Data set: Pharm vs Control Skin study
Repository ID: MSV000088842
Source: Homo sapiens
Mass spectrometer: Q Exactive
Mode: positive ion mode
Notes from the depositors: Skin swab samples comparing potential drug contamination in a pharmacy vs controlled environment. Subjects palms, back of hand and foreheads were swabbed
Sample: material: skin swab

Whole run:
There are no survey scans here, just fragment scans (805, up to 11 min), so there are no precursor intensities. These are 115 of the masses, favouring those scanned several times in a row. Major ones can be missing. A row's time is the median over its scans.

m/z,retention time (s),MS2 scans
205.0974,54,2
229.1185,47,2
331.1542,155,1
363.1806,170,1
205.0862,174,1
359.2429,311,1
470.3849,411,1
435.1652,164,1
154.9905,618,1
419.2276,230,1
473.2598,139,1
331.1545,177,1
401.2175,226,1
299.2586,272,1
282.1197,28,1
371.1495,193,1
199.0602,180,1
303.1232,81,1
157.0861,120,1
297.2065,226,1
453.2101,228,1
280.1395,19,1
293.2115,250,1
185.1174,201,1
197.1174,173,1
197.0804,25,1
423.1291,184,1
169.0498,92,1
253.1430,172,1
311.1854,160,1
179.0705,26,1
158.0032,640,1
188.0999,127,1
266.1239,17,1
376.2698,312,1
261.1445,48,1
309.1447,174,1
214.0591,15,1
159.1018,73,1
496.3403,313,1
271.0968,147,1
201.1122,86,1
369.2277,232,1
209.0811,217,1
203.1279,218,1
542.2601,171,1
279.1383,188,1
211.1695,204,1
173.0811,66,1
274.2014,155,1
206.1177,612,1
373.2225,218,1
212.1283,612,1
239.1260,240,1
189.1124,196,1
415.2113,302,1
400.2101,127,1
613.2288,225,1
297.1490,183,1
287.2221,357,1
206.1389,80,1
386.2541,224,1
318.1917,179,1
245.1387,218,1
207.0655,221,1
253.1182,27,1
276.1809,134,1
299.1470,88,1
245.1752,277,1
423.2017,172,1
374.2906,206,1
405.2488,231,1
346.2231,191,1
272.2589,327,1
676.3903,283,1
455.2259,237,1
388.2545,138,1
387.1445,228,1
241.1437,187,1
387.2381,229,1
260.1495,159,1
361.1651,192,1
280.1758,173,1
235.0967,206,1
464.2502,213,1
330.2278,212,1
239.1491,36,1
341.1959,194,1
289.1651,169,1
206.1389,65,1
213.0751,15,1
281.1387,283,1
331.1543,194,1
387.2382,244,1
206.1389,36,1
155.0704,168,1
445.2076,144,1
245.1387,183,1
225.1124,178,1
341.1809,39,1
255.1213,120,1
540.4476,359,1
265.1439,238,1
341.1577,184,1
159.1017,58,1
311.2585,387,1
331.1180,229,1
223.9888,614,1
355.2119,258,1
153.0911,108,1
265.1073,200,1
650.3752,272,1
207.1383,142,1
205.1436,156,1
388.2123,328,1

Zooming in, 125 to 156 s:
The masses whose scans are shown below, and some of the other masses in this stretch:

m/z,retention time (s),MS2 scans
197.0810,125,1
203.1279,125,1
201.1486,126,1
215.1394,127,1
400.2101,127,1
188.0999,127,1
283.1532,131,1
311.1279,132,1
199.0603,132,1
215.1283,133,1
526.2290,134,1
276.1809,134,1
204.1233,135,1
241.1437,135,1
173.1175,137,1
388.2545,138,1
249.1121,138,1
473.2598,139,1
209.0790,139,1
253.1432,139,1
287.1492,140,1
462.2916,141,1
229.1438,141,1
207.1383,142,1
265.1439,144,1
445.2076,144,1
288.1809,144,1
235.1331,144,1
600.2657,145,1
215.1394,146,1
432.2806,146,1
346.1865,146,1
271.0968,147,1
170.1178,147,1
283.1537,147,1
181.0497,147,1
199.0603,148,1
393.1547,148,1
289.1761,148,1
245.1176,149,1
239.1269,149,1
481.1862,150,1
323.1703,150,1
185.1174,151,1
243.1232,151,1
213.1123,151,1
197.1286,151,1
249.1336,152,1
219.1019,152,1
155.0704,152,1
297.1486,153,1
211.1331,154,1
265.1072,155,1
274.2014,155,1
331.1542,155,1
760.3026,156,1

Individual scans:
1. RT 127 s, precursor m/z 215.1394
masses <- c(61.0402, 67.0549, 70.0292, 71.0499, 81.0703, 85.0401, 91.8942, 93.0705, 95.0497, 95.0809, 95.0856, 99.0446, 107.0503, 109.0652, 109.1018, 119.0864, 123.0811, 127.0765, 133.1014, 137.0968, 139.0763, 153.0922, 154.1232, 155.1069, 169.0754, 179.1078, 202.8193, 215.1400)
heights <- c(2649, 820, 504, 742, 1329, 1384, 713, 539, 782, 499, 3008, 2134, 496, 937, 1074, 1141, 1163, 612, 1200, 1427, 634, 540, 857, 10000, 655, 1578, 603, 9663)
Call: Ion C10H19N2O3+, likely [M+H]+ of C10H18N2O3; structure open.
Ranked candidates for C10H18N2O3 [M+H]+: Dethiobiotin, CC1NC(=O)NC1CCCCCC(=O)O, p=32% | other, p=68%

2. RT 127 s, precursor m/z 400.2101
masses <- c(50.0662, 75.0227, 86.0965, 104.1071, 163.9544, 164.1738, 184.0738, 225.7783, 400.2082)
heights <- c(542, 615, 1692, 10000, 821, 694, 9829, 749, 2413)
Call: A weak lead: LPC 8:0;O, C16H34NO8P, [M+H]+.

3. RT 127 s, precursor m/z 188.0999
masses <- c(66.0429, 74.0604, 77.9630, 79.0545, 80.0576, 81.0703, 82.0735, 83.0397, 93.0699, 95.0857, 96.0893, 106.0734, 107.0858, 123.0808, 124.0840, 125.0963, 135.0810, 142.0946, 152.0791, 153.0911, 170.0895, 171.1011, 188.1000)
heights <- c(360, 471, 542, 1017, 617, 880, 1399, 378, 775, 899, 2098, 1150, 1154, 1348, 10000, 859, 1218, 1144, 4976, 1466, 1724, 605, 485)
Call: Mass differences fit H2O to 170.0895, 2 H2O to 152.0791, CH2O2 to 142.0946, CH2O2 + H2O to 124.0840. Composition C9H15O4+; not identified further. What was isolated is the M+1 isotope of that ion.

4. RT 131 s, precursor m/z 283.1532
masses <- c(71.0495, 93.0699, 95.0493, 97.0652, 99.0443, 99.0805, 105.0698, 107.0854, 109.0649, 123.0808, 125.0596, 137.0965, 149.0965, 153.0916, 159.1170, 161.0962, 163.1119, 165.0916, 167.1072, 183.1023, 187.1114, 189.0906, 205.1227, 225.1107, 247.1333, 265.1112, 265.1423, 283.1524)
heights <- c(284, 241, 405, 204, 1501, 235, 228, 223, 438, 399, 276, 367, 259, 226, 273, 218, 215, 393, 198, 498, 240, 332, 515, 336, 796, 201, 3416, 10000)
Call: Mass differences fit H2O to 265.1423. Small ions: 165.0916 C10H13O2+, 123.0808 C8H11O+, 109.0649 C7H9O+, 99.0443 C5H7O2+, 95.0493 C6H7O+. No formula scored well. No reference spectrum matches.

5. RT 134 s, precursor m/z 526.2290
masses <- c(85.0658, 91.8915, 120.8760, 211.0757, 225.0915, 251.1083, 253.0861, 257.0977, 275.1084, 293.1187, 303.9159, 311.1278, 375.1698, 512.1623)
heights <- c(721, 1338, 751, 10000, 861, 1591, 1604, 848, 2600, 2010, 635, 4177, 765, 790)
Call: Ion C25H36NO11+, likely [M+NH4]+ of C25H32O11; structure open.

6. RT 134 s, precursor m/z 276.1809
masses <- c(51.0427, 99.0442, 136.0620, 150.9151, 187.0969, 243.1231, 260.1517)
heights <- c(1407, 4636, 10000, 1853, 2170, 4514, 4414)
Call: Composition C13H26NO5+; not identified further. A better scan would help confirm this. Some main peaks are unassigned, so the spectrum may be mixed.

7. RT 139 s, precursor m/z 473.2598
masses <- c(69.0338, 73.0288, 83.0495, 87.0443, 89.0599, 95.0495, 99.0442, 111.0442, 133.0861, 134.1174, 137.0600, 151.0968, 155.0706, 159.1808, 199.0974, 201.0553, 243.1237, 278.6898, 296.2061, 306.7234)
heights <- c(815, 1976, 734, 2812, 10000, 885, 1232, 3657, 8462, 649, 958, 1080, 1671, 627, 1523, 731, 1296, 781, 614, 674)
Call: Ion C20H41O12+, likely [M+H]+ of C20H40O12; structure open.

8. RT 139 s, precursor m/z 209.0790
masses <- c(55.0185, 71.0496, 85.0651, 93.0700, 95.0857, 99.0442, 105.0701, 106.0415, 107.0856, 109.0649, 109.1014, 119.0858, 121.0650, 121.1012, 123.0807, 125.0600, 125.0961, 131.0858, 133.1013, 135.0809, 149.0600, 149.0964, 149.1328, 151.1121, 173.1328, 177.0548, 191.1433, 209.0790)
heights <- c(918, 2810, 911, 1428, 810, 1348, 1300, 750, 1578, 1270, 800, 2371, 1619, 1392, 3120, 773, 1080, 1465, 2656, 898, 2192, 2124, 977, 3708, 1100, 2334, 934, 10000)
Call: Tentative composition C9H14NaO4+. Another ion of the same compound would help confirm this.

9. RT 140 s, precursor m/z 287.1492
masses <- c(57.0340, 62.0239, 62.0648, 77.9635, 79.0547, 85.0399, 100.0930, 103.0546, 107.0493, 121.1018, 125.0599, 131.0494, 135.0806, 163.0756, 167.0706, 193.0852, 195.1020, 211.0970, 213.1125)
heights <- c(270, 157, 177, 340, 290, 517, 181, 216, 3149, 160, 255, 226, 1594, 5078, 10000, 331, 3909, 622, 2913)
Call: Tentatively COc1cc(CCCO)cc(OC)c1OC(CO)CO (C14H22O6, [M+H]+).
Ranked candidates for C14H22O6 [M+H]+: COc1cc(CCCO)cc(OC)c1OC(CO)CO, p=68% | other, p=32%

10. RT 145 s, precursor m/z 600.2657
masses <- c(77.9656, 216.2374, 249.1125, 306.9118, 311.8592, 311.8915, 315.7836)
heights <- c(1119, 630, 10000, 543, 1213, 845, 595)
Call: Tentatively Lyoniresinol 9'-glucoside, COc1cc(C2c3c(cc(OC)c(O)c3OC)CC(CO)C2COC2OC(CO)C(O)C(O)C2O)cc(OC)c1O or a related isomer (C28H38O13, [M+NH4]+). Likely class: Lignan glycosides.

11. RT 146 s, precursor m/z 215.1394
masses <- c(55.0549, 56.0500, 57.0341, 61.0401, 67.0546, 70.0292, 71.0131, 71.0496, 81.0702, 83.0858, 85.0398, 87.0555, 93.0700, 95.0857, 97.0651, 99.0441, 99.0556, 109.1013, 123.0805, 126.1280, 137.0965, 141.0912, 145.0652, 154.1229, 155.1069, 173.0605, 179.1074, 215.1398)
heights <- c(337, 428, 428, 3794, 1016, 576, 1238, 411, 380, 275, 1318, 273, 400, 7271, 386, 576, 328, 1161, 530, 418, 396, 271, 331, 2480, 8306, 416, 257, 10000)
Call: Tentatively Dethiobiotin, CC1NC(=O)NC1CCCCCC(=O)O (C10H18N2O3, [M+H]+).
Ranked candidates for C10H18N2O3 [M+H]+: Dethiobiotin, CC1NC(=O)NC1CCCCCC(=O)O, p=59% | other, p=41%

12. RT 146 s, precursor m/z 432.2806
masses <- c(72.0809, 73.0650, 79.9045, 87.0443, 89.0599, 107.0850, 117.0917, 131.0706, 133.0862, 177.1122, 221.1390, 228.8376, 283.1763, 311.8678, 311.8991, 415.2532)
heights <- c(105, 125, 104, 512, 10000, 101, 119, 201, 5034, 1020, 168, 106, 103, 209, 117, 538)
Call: Likely Nonaethylene glycol, OCCOCCOCCOCCOCCOCCOCCOCCOCCO (C18H38O10, [M+NH4]+).
Ranked candidates for C18H38O10 [M+NH4]+: Nonaethylene glycol, OCCOCCOCCOCCOCCOCCOCCOCCOCCO, p=88% | other, p=12%

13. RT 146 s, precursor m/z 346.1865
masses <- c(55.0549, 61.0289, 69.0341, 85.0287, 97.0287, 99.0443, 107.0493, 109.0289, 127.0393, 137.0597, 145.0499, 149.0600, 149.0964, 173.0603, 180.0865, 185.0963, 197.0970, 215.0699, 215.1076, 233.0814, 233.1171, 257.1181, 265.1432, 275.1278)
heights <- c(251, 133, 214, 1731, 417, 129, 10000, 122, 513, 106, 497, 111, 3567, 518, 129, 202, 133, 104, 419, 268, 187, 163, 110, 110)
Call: [M+NH4]+ of C16H24O7; probably Rhododendrin, CC(CCc1ccc(O)cc1)OC1OC(CO)C(O)C(O)C1O or a near isomer.

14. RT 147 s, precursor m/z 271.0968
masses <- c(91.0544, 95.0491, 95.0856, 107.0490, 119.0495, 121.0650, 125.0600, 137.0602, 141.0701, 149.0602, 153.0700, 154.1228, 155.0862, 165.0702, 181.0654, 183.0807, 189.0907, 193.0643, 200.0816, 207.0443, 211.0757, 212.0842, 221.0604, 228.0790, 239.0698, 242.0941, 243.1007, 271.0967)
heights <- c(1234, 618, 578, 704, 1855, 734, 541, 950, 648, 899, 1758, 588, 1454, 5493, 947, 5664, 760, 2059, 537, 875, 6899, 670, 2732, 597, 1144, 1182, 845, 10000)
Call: Mass differences fit CH4O to 239.0698, C2H4O2 to 211.0757. Tentatively COc1cc(C=Cc2ccc(O)c(C=O)c2)ccc1O or a related isomer (C16H14O4, [M+H]+).
Ranked candidates for C16H14O4 [M+H]+: COc1cc(C=Cc2ccc(O)c(C=O)c2)ccc1O, p=12% | COc1cc(C=Cc2ccc(O)cc2)cc(C=O)c1O (in silico), p=5% | other, p=83%

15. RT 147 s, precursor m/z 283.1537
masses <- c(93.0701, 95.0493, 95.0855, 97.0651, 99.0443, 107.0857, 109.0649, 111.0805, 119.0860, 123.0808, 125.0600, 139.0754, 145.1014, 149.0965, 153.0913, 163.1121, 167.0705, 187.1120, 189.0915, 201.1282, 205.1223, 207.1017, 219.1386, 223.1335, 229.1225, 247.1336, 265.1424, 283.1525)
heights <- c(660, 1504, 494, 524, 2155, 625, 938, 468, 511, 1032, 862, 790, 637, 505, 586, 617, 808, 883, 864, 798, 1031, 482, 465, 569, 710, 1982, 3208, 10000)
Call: Mass differences fit H2O to 265.1424, 2 H2O to 247.1336, 3 H2O to 229.1225, C2H4O2 to 223.1335. Small ions: 125.0600 C7H9O2+, 123.0808 C8H11O+, 109.0649 C7H9O+, 99.0443 C5H7O2+, 95.0493 C6H7O+. No formula scored well. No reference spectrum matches.

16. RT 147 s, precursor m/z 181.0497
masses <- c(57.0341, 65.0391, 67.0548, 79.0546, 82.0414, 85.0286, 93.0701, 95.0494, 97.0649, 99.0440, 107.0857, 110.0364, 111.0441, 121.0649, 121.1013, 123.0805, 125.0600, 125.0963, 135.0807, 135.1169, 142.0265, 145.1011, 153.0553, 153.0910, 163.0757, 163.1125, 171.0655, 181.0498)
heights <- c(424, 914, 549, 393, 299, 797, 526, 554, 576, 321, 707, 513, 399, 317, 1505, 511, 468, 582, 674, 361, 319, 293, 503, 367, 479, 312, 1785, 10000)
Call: Mass differences fit CO to 153.0553, C3H2O3 to 95.0494. Composition C9H9O4+; not identified further. Possibly formed in the source.

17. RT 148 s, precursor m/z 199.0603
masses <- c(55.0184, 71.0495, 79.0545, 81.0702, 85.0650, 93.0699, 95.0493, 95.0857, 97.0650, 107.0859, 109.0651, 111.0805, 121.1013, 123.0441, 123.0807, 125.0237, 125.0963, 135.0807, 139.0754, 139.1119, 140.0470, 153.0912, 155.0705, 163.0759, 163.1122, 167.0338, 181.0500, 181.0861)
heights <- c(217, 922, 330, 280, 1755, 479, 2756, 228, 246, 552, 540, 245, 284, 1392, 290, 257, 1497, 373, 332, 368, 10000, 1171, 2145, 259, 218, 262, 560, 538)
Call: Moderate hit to Syringic acid, COc1cc(C(=O)O)cc(OC)c1O; C9H10O5 as [M+H]+. The formula is firmer than the structure.

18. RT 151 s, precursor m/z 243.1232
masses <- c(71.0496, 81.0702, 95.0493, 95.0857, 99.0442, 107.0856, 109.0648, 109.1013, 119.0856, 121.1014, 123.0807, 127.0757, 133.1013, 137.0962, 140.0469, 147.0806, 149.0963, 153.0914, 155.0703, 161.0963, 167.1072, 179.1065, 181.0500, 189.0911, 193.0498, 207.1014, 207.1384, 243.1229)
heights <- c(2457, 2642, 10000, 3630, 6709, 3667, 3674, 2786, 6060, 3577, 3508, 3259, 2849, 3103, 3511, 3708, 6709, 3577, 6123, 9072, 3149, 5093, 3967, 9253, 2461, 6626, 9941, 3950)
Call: Composition C12H19O5+; not identified further.

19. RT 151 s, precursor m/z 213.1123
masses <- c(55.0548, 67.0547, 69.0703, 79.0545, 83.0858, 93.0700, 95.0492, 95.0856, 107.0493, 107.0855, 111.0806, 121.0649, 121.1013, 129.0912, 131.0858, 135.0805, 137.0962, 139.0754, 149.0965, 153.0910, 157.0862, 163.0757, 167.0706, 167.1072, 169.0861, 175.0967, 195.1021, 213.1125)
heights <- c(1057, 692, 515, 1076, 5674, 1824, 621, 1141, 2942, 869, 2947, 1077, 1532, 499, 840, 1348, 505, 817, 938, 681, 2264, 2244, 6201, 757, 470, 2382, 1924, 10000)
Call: Composition C11H17O4+; not identified further.

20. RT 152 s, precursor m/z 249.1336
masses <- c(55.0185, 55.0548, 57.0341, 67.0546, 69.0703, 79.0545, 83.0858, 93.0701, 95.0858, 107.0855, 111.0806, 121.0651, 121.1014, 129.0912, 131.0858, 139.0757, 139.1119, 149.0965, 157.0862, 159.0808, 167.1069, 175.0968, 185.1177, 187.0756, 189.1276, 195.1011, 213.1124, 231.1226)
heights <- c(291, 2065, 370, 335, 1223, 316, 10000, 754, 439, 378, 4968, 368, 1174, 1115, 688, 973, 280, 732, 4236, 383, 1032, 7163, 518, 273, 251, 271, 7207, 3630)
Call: Mass differences fit H2O to 231.1226, 2 H2O to 213.1124, C6H12O6 to 69.0703. A weak lead: MG 8:1;O2, C11H20O6, [M+H]+.

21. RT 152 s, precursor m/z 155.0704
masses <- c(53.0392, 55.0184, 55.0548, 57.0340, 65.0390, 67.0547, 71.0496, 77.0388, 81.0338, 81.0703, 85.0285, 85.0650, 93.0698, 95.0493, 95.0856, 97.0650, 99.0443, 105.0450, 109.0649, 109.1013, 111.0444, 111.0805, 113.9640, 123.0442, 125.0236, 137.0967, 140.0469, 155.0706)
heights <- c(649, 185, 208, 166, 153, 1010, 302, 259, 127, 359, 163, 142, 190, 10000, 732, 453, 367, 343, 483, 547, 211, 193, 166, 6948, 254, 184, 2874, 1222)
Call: Composition C8H11O3+; not identified further.

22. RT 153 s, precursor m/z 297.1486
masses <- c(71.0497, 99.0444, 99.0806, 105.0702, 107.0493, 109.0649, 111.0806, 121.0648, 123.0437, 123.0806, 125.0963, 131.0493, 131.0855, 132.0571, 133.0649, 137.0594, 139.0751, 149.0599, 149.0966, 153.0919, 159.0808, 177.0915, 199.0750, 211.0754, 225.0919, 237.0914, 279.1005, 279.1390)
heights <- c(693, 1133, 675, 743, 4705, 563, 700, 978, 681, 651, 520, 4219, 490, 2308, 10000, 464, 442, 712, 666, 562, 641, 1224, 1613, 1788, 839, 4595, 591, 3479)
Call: Composition C19H21O3+; not identified further.

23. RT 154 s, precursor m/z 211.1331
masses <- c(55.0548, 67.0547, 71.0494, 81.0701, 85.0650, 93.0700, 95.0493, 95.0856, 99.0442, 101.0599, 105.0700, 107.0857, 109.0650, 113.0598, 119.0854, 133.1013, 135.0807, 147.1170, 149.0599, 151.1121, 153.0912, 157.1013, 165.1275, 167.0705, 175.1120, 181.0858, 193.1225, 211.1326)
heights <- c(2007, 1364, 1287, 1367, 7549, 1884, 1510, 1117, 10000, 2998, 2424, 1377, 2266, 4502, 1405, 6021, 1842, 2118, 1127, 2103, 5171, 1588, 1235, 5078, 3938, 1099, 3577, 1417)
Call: Composition C12H19O3+; not identified further.

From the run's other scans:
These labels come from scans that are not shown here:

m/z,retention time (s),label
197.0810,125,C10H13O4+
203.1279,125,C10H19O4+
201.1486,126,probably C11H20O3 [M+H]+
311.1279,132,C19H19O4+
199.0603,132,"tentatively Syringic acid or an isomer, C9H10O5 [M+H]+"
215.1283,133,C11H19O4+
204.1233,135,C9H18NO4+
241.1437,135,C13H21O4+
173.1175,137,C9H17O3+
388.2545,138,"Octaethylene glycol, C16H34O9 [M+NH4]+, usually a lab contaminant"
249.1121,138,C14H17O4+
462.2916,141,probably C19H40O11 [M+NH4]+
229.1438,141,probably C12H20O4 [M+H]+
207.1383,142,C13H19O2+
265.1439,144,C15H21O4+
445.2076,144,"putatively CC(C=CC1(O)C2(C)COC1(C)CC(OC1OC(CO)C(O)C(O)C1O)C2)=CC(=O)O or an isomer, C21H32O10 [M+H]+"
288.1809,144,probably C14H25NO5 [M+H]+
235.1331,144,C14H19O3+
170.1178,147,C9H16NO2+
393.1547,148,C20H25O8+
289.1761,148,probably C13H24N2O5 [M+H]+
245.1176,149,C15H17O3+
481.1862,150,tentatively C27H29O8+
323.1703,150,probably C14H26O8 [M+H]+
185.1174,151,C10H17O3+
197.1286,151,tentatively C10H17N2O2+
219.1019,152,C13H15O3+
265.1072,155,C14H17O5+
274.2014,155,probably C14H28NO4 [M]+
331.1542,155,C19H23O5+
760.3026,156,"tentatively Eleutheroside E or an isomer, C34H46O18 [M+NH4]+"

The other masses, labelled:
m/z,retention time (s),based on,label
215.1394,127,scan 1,probably C10H18N2O3 [M+H]+
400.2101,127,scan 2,"tentatively LPC 8:0;O, C16H34NO8P [M+H]+"
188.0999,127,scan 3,perhaps an isotope peak of C9H15O4+
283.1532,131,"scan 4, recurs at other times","unassigned (perhaps background, or a peak's tail)"
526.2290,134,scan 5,probably C25H32O11 [M+NH4]+
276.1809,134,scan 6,probably C13H26NO5+ (the spectrum may be mixed)
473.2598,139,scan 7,probably C20H40O12 [M+H]+
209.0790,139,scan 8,tentatively C9H14NaO4+
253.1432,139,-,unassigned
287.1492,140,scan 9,"tentatively COc1cc(CCCO)cc(OC)c1OC(CO)CO, C14H22O6 [M+H]+"
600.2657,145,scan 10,"tentatively Lyoniresinol 9'-glucoside or an isomer, C28H38O13 [M+NH4]+"
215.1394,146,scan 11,"tentatively Dethiobiotin, C10H18N2O3 [M+H]+"
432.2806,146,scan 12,"likely Nonaethylene glycol, C18H38O10 [M+NH4]+, usually a lab contaminant"
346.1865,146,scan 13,"likely Rhododendrin or an isomer, C16H24O7 [M+NH4]+"
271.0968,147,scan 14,"tentatively COc1cc(C=Cc2ccc(O)c(C=O)c2)ccc1O or an isomer, C16H14O4 [M+H]+"
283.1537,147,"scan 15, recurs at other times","unassigned (perhaps background, or a peak's tail)"
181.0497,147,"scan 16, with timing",probably [M+H-H2O]+ of the molecule that gives 199.0603 (tentatively Syringic acid or an isomer)
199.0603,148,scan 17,"tentatively Syringic acid or an isomer, C9H10O5 [M+H]+"
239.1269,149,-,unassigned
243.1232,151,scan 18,C12H19O5+
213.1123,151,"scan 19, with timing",probably [M+H-2H2O]+ of the molecule that gives 249.1336 (tentatively MG 8:1;O2)
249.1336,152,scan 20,"tentatively MG 8:1;O2, C11H20O6 [M+H]+"
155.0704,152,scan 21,C8H11O3+
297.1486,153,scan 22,C19H21O3+
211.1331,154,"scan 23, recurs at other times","C12H19O3+ (perhaps background, or a peak's tail)"

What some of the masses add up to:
- At 148 s, 2 masses probably come from one molecule, tentatively Syringic acid or an isomer (C9H10O5): 199.0603 [M+H]+ and 181.0497 [M+H-H2O]+.
- At 152 s, 2 masses probably come from one molecule, tentatively MG 8:1;O2 (C11H20O6): 249.1336 [M+H]+ and 213.1123 [M+H-2H2O]+.